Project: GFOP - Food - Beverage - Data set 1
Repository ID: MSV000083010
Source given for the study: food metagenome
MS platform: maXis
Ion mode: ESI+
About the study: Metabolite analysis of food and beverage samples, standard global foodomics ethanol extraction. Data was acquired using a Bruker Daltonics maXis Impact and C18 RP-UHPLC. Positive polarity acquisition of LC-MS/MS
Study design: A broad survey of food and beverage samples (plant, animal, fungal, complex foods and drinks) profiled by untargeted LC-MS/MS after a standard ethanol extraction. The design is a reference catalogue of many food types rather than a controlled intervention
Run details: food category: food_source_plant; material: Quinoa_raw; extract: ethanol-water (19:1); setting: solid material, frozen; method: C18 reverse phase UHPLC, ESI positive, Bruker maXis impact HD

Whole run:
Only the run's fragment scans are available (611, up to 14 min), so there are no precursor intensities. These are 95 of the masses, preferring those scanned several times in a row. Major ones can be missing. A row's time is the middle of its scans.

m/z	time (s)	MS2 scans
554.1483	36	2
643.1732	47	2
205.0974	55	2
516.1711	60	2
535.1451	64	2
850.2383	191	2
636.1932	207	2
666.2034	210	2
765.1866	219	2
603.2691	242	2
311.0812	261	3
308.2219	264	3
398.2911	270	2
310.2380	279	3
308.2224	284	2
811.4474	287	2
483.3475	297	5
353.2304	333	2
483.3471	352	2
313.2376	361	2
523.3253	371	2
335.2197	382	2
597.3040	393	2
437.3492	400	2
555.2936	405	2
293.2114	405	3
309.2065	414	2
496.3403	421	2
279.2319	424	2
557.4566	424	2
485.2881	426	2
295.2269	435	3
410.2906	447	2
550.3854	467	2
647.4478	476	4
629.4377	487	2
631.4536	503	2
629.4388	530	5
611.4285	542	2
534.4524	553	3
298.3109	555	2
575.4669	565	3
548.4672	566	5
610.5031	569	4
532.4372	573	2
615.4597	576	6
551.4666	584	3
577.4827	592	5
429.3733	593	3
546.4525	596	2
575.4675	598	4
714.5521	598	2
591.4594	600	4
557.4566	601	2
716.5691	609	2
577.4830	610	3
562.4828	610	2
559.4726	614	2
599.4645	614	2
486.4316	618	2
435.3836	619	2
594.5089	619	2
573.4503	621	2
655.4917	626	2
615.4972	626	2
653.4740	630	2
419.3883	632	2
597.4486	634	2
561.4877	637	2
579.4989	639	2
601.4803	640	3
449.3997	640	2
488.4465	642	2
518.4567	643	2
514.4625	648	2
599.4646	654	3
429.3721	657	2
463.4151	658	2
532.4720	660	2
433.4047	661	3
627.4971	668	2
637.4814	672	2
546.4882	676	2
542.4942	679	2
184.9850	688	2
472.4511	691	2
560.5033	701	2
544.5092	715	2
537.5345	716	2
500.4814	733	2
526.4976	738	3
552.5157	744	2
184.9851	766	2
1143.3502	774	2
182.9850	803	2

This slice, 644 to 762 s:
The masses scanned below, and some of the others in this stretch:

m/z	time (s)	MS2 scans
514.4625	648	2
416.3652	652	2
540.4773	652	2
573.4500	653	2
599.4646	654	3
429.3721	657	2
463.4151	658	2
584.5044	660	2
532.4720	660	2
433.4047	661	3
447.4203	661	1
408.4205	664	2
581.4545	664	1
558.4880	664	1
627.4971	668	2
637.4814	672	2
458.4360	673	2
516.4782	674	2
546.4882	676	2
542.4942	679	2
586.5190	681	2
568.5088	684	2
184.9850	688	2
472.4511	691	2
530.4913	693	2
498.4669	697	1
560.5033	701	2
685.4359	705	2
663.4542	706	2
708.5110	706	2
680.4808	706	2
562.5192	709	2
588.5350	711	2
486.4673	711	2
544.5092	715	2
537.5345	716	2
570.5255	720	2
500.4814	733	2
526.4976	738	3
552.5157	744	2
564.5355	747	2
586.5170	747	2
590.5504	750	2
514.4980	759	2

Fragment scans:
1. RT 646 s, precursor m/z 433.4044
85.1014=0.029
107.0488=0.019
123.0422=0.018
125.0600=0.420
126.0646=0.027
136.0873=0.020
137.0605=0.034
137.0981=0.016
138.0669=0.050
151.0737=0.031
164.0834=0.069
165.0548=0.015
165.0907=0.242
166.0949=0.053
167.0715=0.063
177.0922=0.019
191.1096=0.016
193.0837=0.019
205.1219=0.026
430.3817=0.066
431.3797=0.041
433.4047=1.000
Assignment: The ion is C29H53O2+.
Fragment ions:
  85.1014 C6H13+
  107.0488 C7H7O+
  125.0600 C7H9O2+
  137.0605 C8H9O2+
  138.0669 C8H10O2+•
  165.0907 C10H13O2+
  433.4047 C29H53O2+ (precursor)
Possible structures for C29H52O2 [M+H]+ (probability):
  5-Tricosyl-1,3-benzenediol, CCCCCCCCCCCCCCCCCCCCCCCc1cc(O)cc(O)c1, p=0.27
  not listed, p=0.73

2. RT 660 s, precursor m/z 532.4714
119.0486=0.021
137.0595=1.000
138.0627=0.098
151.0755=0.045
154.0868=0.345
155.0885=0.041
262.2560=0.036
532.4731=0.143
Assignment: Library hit: CCCCCCCCCCCCCCCCCCCCCCCCCC(=O)NCCc1ccc(O)c(O)c1; C34H61NO3; [M+H]+. Chain, branch and double-bond positions are not determined.
Fragment ions:
  119.0486 C8H7O+
  137.0595 C8H9O2+
  154.0868 C8H12NO2+
  532.4731 C34H62NO3+ (precursor)

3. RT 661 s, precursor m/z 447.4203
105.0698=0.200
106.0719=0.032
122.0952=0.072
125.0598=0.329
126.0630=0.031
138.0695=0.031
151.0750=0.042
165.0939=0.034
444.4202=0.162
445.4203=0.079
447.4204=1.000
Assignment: Low-mass fragments fit 125.0598 C7H9O2+, 105.0698 C8H9+. No formula scored well. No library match.

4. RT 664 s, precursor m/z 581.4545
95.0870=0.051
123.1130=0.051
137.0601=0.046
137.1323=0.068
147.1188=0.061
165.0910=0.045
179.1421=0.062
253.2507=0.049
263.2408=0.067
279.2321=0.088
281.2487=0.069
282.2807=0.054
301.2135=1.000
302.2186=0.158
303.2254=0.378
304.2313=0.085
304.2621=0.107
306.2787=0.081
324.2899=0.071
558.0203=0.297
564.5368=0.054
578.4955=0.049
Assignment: Ion formula probably C36H62NaO4+. This ion alone may not settle the call.
Fragment ions:
  137.0601 C8H9O2+
  137.1323 C10H17+
  165.0910 C10H13O2+
  279.2321 C18H31O2+
  281.2487 C18H33O2+
  301.2135 C18H30NaO2+

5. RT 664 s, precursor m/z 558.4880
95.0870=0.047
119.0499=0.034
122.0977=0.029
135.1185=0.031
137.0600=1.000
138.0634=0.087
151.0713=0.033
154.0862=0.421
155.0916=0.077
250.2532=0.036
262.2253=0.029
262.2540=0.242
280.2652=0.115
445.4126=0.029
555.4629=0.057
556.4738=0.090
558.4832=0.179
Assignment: [M+H]+ of C36H63NO3. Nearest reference: FA 28:1 amide of dopamine; the fit is partial. The chain is known only by its carbons and double bonds.
Fragment ions:
  119.0499 C8H7O+
  137.0600 C8H9O2+
  154.0862 C8H12NO2+
  558.4832 C36H64NO3+ (precursor)

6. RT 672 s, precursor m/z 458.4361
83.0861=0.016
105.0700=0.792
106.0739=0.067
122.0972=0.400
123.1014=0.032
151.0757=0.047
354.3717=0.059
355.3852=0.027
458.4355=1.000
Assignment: Ion C31H56NO+, likely [M+H]+ of C31H55NO; structure open.
Fragment ions:
  105.0700 C8H9+
  122.0972 C8H12N+
  458.4355 C31H56NO+ (precursor)
Possible structures for C31H55NO [M+H]+ (probability):
  CCCCCCCCCCCCCCCCCCCCCCC(=O)NCCc1ccccc1 (in silico), p=0.17
  not listed, p=0.83

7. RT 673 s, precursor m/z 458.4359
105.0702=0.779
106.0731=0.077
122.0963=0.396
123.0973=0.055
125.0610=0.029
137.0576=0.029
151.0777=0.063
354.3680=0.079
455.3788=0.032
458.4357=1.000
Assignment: Ion C31H56NO+, likely [M+H]+ of C31H55NO; structure open.
Fragment ions:
  105.0702 C8H9+
  122.0963 C8H12N+
  458.4357 C31H56NO+ (precursor)
Possible structures for C31H55NO [M+H]+ (probability):
  CCCCCCCCCCCCCCCCCCCCCCC(=O)NCCc1ccccc1 (in silico), p=0.17
  not listed, p=0.83

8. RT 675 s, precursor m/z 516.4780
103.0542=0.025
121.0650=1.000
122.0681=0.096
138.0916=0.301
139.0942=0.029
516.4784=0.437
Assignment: Level 2: C34H61NO2 | [M+H]+ | C(CCCCCCCC)CCCCCCCCCCCCCCCCC(=O)NCCc1ccc(O)cc1 Chain, branch and double-bond positions are not determined.
Fragment ions:
  103.0542 C8H7+
  121.0650 C8H9O+
  138.0916 C8H12NO+
  516.4784 C34H62NO2+ (precursor)

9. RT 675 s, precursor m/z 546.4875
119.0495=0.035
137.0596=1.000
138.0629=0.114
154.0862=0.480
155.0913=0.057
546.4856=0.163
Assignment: [M+H]+ of C35H63NO3; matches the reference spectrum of CCCCCCCCCCCCCCCCCCCCCCCCCCC(=O)NCCc1ccc(O)c(O)c1. Chain, branch and double-bond positions are not determined.
Fragment ions:
  119.0495 C8H7O+
  137.0596 C8H9O2+
  154.0862 C8H12NO2+
  546.4856 C35H64NO3+ (precursor)

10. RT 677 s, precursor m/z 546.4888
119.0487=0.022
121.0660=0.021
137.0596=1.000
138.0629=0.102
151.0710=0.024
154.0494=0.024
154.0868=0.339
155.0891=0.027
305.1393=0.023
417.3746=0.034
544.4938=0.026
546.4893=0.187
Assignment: C35H63NO3, [M+H]+, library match (level 2). SMILES CCCCCCCCCCCCCCCCCCCCCCCCCCC(=O)NCCc1ccc(O)c(O)c1 Chain, branch and double-bond positions are not determined.
Fragment ions:
  119.0487 C8H7O+
  137.0596 C8H9O2+
  154.0868 C8H12NO2+
  546.4893 C35H64NO3+ (precursor)

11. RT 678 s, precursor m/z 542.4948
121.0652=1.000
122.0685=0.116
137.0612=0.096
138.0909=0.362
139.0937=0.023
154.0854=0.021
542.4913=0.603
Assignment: The ion is C36H64NO2+.
Fragment ions:
  121.0652 C8H9O+
  138.0909 C8H12NO+
  542.4913 C36H64NO2+ (precursor)

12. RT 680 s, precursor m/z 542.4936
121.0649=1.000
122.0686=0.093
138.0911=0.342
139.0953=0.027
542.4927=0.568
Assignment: The ion is C36H64NO2+.
Fragment ions:
  121.0649 C8H9O+
  138.0911 C8H12NO+
  542.4927 C36H64NO2+ (precursor)

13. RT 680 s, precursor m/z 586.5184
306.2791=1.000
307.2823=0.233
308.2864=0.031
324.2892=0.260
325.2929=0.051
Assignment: Ion C38H68NO3+, likely [M+H]+ of C38H67NO3; structure open.
Fragment ions:
  306.2791 C20H36NO+
  324.2892 C20H38NO2+
Possible structures for C38H67NO3 [M+H]+ (probability):
  CCCCCC=CCC=CCCCCCCCC(=O)NCCOC(=O)CCCCCCCC=CCC=CCCCCC (in silico), p=0.18
  CCCCCC=CCC=CCCCCCCCC(=O)N(CCO)C(=O)CCCCCCCC=CCC=CCCCCC, p=0.04
  not listed, p=0.78

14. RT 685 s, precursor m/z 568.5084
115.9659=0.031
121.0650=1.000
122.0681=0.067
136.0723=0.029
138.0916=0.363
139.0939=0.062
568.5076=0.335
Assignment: The ion is C38H66NO2+.
Fragment ions:
  121.0650 C8H9O+
  138.0916 C8H12NO+
  568.5076 C38H66NO2+ (precursor)

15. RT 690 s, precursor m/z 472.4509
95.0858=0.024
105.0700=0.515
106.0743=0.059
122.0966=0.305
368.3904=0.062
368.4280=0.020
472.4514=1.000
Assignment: Ion C32H58NO+, likely [M+H]+ of C32H57NO; structure open.
Fragment ions:
  95.0858 C7H11+
  105.0700 C8H9+
  122.0966 C8H12N+
  368.3904 C24H50NO+
  472.4514 C32H58NO+ (precursor)
Possible structures for C32H57NO [M+H]+ (probability):
  N-(2-phenylethyl) tetracosanamide, CCCCCCCCCCCCCCCCCCCCCCCC(=O)NCCc1ccccc1, p=0.50
  not listed, p=0.50

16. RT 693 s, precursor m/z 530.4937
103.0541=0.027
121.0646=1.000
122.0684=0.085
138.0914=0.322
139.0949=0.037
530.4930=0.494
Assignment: [M+H]+ of C35H63NO2; a weak lead is N-[2-(4-hydroxyphenyl)ethyl]heptacosanamide, CCCCCCCCCCCCCCCCCCCCCCCCCCC(=O)NCCc1ccc(O)cc1 or something close to it.
Fragment ions:
  121.0646 C8H9O+
  138.0914 C8H12NO+
  530.4930 C35H64NO2+ (precursor)

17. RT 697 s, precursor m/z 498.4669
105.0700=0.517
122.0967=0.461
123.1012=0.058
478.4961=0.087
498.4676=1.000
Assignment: Ion formula probably C34H60NO+.
Fragment ions:
  105.0700 C8H9+
  122.0967 C8H12N+
  498.4676 C34H60NO+ (precursor)

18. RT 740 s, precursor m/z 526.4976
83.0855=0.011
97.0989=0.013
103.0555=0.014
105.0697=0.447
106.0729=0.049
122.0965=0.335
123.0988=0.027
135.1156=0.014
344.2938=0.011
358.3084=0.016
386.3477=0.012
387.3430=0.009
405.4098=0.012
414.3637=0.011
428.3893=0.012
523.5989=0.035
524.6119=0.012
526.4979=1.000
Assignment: Ion C36H64NO+, likely [M+H]+ of C36H63NO; structure open.
Fragment ions:
  105.0697 C8H9+
  122.0965 C8H12N+
  526.4979 C36H64NO+ (precursor)

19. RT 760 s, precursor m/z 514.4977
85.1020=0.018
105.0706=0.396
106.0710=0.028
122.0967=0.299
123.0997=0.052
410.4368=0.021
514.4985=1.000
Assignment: Formula candidates: C35H64NO+ 0.58. The first would be C35H63NO as [M+H]+. Assuming C35H64NO+: fragment formulas: 410.4368 C27H56NO+, 122.0967 C8H12N+, 105.0706 C8H9+, 85.1020 C6H13+. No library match.

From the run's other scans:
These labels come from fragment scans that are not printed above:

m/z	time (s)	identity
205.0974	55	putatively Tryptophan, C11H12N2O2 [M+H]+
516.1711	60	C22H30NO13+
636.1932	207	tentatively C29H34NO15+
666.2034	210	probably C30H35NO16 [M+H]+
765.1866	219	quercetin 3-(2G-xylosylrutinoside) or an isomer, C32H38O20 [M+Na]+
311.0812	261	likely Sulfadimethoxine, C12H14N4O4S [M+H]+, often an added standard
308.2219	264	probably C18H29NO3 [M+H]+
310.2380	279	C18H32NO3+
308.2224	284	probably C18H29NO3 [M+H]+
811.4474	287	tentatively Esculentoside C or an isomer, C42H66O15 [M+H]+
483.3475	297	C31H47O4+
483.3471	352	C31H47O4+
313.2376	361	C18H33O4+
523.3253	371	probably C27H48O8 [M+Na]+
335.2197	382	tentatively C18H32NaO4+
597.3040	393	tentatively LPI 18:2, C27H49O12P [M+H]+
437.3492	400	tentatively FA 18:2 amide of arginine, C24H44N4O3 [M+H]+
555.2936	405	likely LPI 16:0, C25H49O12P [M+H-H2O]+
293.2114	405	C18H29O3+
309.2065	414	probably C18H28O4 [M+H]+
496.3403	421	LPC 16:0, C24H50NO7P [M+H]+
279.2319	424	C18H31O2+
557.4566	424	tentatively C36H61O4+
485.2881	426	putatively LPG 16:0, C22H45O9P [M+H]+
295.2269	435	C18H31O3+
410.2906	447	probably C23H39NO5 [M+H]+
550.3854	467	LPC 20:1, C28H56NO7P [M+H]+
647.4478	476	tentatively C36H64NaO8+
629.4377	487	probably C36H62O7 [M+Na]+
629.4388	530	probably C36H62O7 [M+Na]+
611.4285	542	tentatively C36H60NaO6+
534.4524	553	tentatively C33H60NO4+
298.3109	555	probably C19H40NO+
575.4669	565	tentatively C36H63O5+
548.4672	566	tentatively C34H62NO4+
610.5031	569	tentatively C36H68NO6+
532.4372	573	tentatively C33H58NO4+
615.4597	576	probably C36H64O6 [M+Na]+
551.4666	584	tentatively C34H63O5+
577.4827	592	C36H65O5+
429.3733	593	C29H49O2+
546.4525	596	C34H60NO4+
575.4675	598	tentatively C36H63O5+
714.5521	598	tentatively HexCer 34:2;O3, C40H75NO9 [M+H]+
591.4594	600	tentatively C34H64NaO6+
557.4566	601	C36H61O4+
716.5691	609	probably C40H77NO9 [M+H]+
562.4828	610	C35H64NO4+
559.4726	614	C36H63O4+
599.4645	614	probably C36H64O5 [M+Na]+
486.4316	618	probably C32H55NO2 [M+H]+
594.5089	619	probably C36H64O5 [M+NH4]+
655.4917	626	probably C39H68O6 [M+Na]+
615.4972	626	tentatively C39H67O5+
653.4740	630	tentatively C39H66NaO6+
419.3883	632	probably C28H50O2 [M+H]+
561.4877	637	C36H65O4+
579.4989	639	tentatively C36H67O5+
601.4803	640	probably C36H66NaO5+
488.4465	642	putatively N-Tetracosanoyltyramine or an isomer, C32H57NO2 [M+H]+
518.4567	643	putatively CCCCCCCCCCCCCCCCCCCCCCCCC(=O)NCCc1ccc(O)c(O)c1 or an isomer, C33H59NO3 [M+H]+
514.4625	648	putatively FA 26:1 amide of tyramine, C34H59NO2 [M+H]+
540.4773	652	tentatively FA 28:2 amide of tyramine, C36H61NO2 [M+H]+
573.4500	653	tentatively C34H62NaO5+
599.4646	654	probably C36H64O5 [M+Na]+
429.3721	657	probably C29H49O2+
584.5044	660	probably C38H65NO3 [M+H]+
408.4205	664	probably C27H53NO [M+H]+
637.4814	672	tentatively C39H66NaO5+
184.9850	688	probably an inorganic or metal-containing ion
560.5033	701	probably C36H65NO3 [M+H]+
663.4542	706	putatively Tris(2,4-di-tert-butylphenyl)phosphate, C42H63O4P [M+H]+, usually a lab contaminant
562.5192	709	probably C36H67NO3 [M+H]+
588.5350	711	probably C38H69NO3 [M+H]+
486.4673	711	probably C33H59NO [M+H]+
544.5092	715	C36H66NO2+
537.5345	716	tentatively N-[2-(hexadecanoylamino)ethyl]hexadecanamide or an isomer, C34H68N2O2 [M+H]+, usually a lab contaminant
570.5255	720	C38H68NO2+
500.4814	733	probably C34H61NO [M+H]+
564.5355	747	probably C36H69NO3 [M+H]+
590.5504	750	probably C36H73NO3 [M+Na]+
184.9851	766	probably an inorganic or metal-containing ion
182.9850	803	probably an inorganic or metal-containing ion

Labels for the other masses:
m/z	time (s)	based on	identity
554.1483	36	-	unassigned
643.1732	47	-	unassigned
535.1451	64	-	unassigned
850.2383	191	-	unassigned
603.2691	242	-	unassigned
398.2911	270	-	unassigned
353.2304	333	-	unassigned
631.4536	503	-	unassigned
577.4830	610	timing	probably [M+H]+ of the molecule that gives 599.4645 (C36H64O5)
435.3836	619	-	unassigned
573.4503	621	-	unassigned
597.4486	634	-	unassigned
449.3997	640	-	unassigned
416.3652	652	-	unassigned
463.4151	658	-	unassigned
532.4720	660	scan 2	putatively CCCCCCCCCCCCCCCCCCCCCCCCCC(=O)NCCc1ccc(O)c(O)c1 or an isomer, C34H61NO3 [M+H]+
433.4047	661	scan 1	C29H53O2+
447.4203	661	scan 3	unassigned
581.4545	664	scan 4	tentatively C36H62NaO4+
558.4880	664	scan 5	tentatively FA 28:1 amide of dopamine or an isomer, C36H63NO3 [M+H]+
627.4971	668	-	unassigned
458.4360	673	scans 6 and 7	probably C31H55NO [M+H]+
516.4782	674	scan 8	putatively CCCCCCCCCCCCCCCCCCCCCCCCCC(=O)NCCc1ccc(O)cc1 or an isomer, C34H61NO2 [M+H]+
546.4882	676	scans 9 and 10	putatively CCCCCCCCCCCCCCCCCCCCCCCCCCC(=O)NCCc1ccc(O)c(O)c1 or an isomer, C35H63NO3 [M+H]+
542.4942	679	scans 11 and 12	C36H64NO2+
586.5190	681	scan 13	probably C38H67NO3 [M+H]+
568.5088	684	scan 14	C38H66NO2+
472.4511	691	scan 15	probably C32H57NO [M+H]+
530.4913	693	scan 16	tentatively N-[2-(4-hydroxyphenyl)ethyl]heptacosanamide or an isomer, C35H63NO2 [M+H]+
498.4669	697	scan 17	tentatively C34H60NO+
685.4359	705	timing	probably [M+Na]+ of the molecule that gives 663.4542 (putatively Tris(2,4-di-tert-butylphenyl)phosphate), usually a lab contaminant
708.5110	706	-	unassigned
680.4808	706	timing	probably [M+NH4]+ of the molecule that gives 663.4542 (putatively Tris(2,4-di-tert-butylphenyl)phosphate), usually a lab contaminant
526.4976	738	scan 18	probably C36H63NO [M+H]+
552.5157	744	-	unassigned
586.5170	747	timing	probably [M+Na]+ of the molecule that gives 564.5355 (C36H69NO3)
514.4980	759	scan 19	unassigned
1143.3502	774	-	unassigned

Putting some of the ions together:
- At 614 s, 2 masses probably come from one molecule, C36H64O5: 599.4645 [M+Na]+ and 577.4830 [M+H]+.
- At 706 s, 3 masses probably come from one molecule, putatively Tris(2,4-di-tert-butylphenyl)phosphate (C42H63O4P), usually a lab contaminant: 663.4542 [M+H]+, 685.4359 [M+Na]+ and 680.4808 [M+NH4]+.
- At 747 s, 2 masses probably come from one molecule, C36H69NO3: 564.5355 [M+H]+ and 586.5170 [M+Na]+.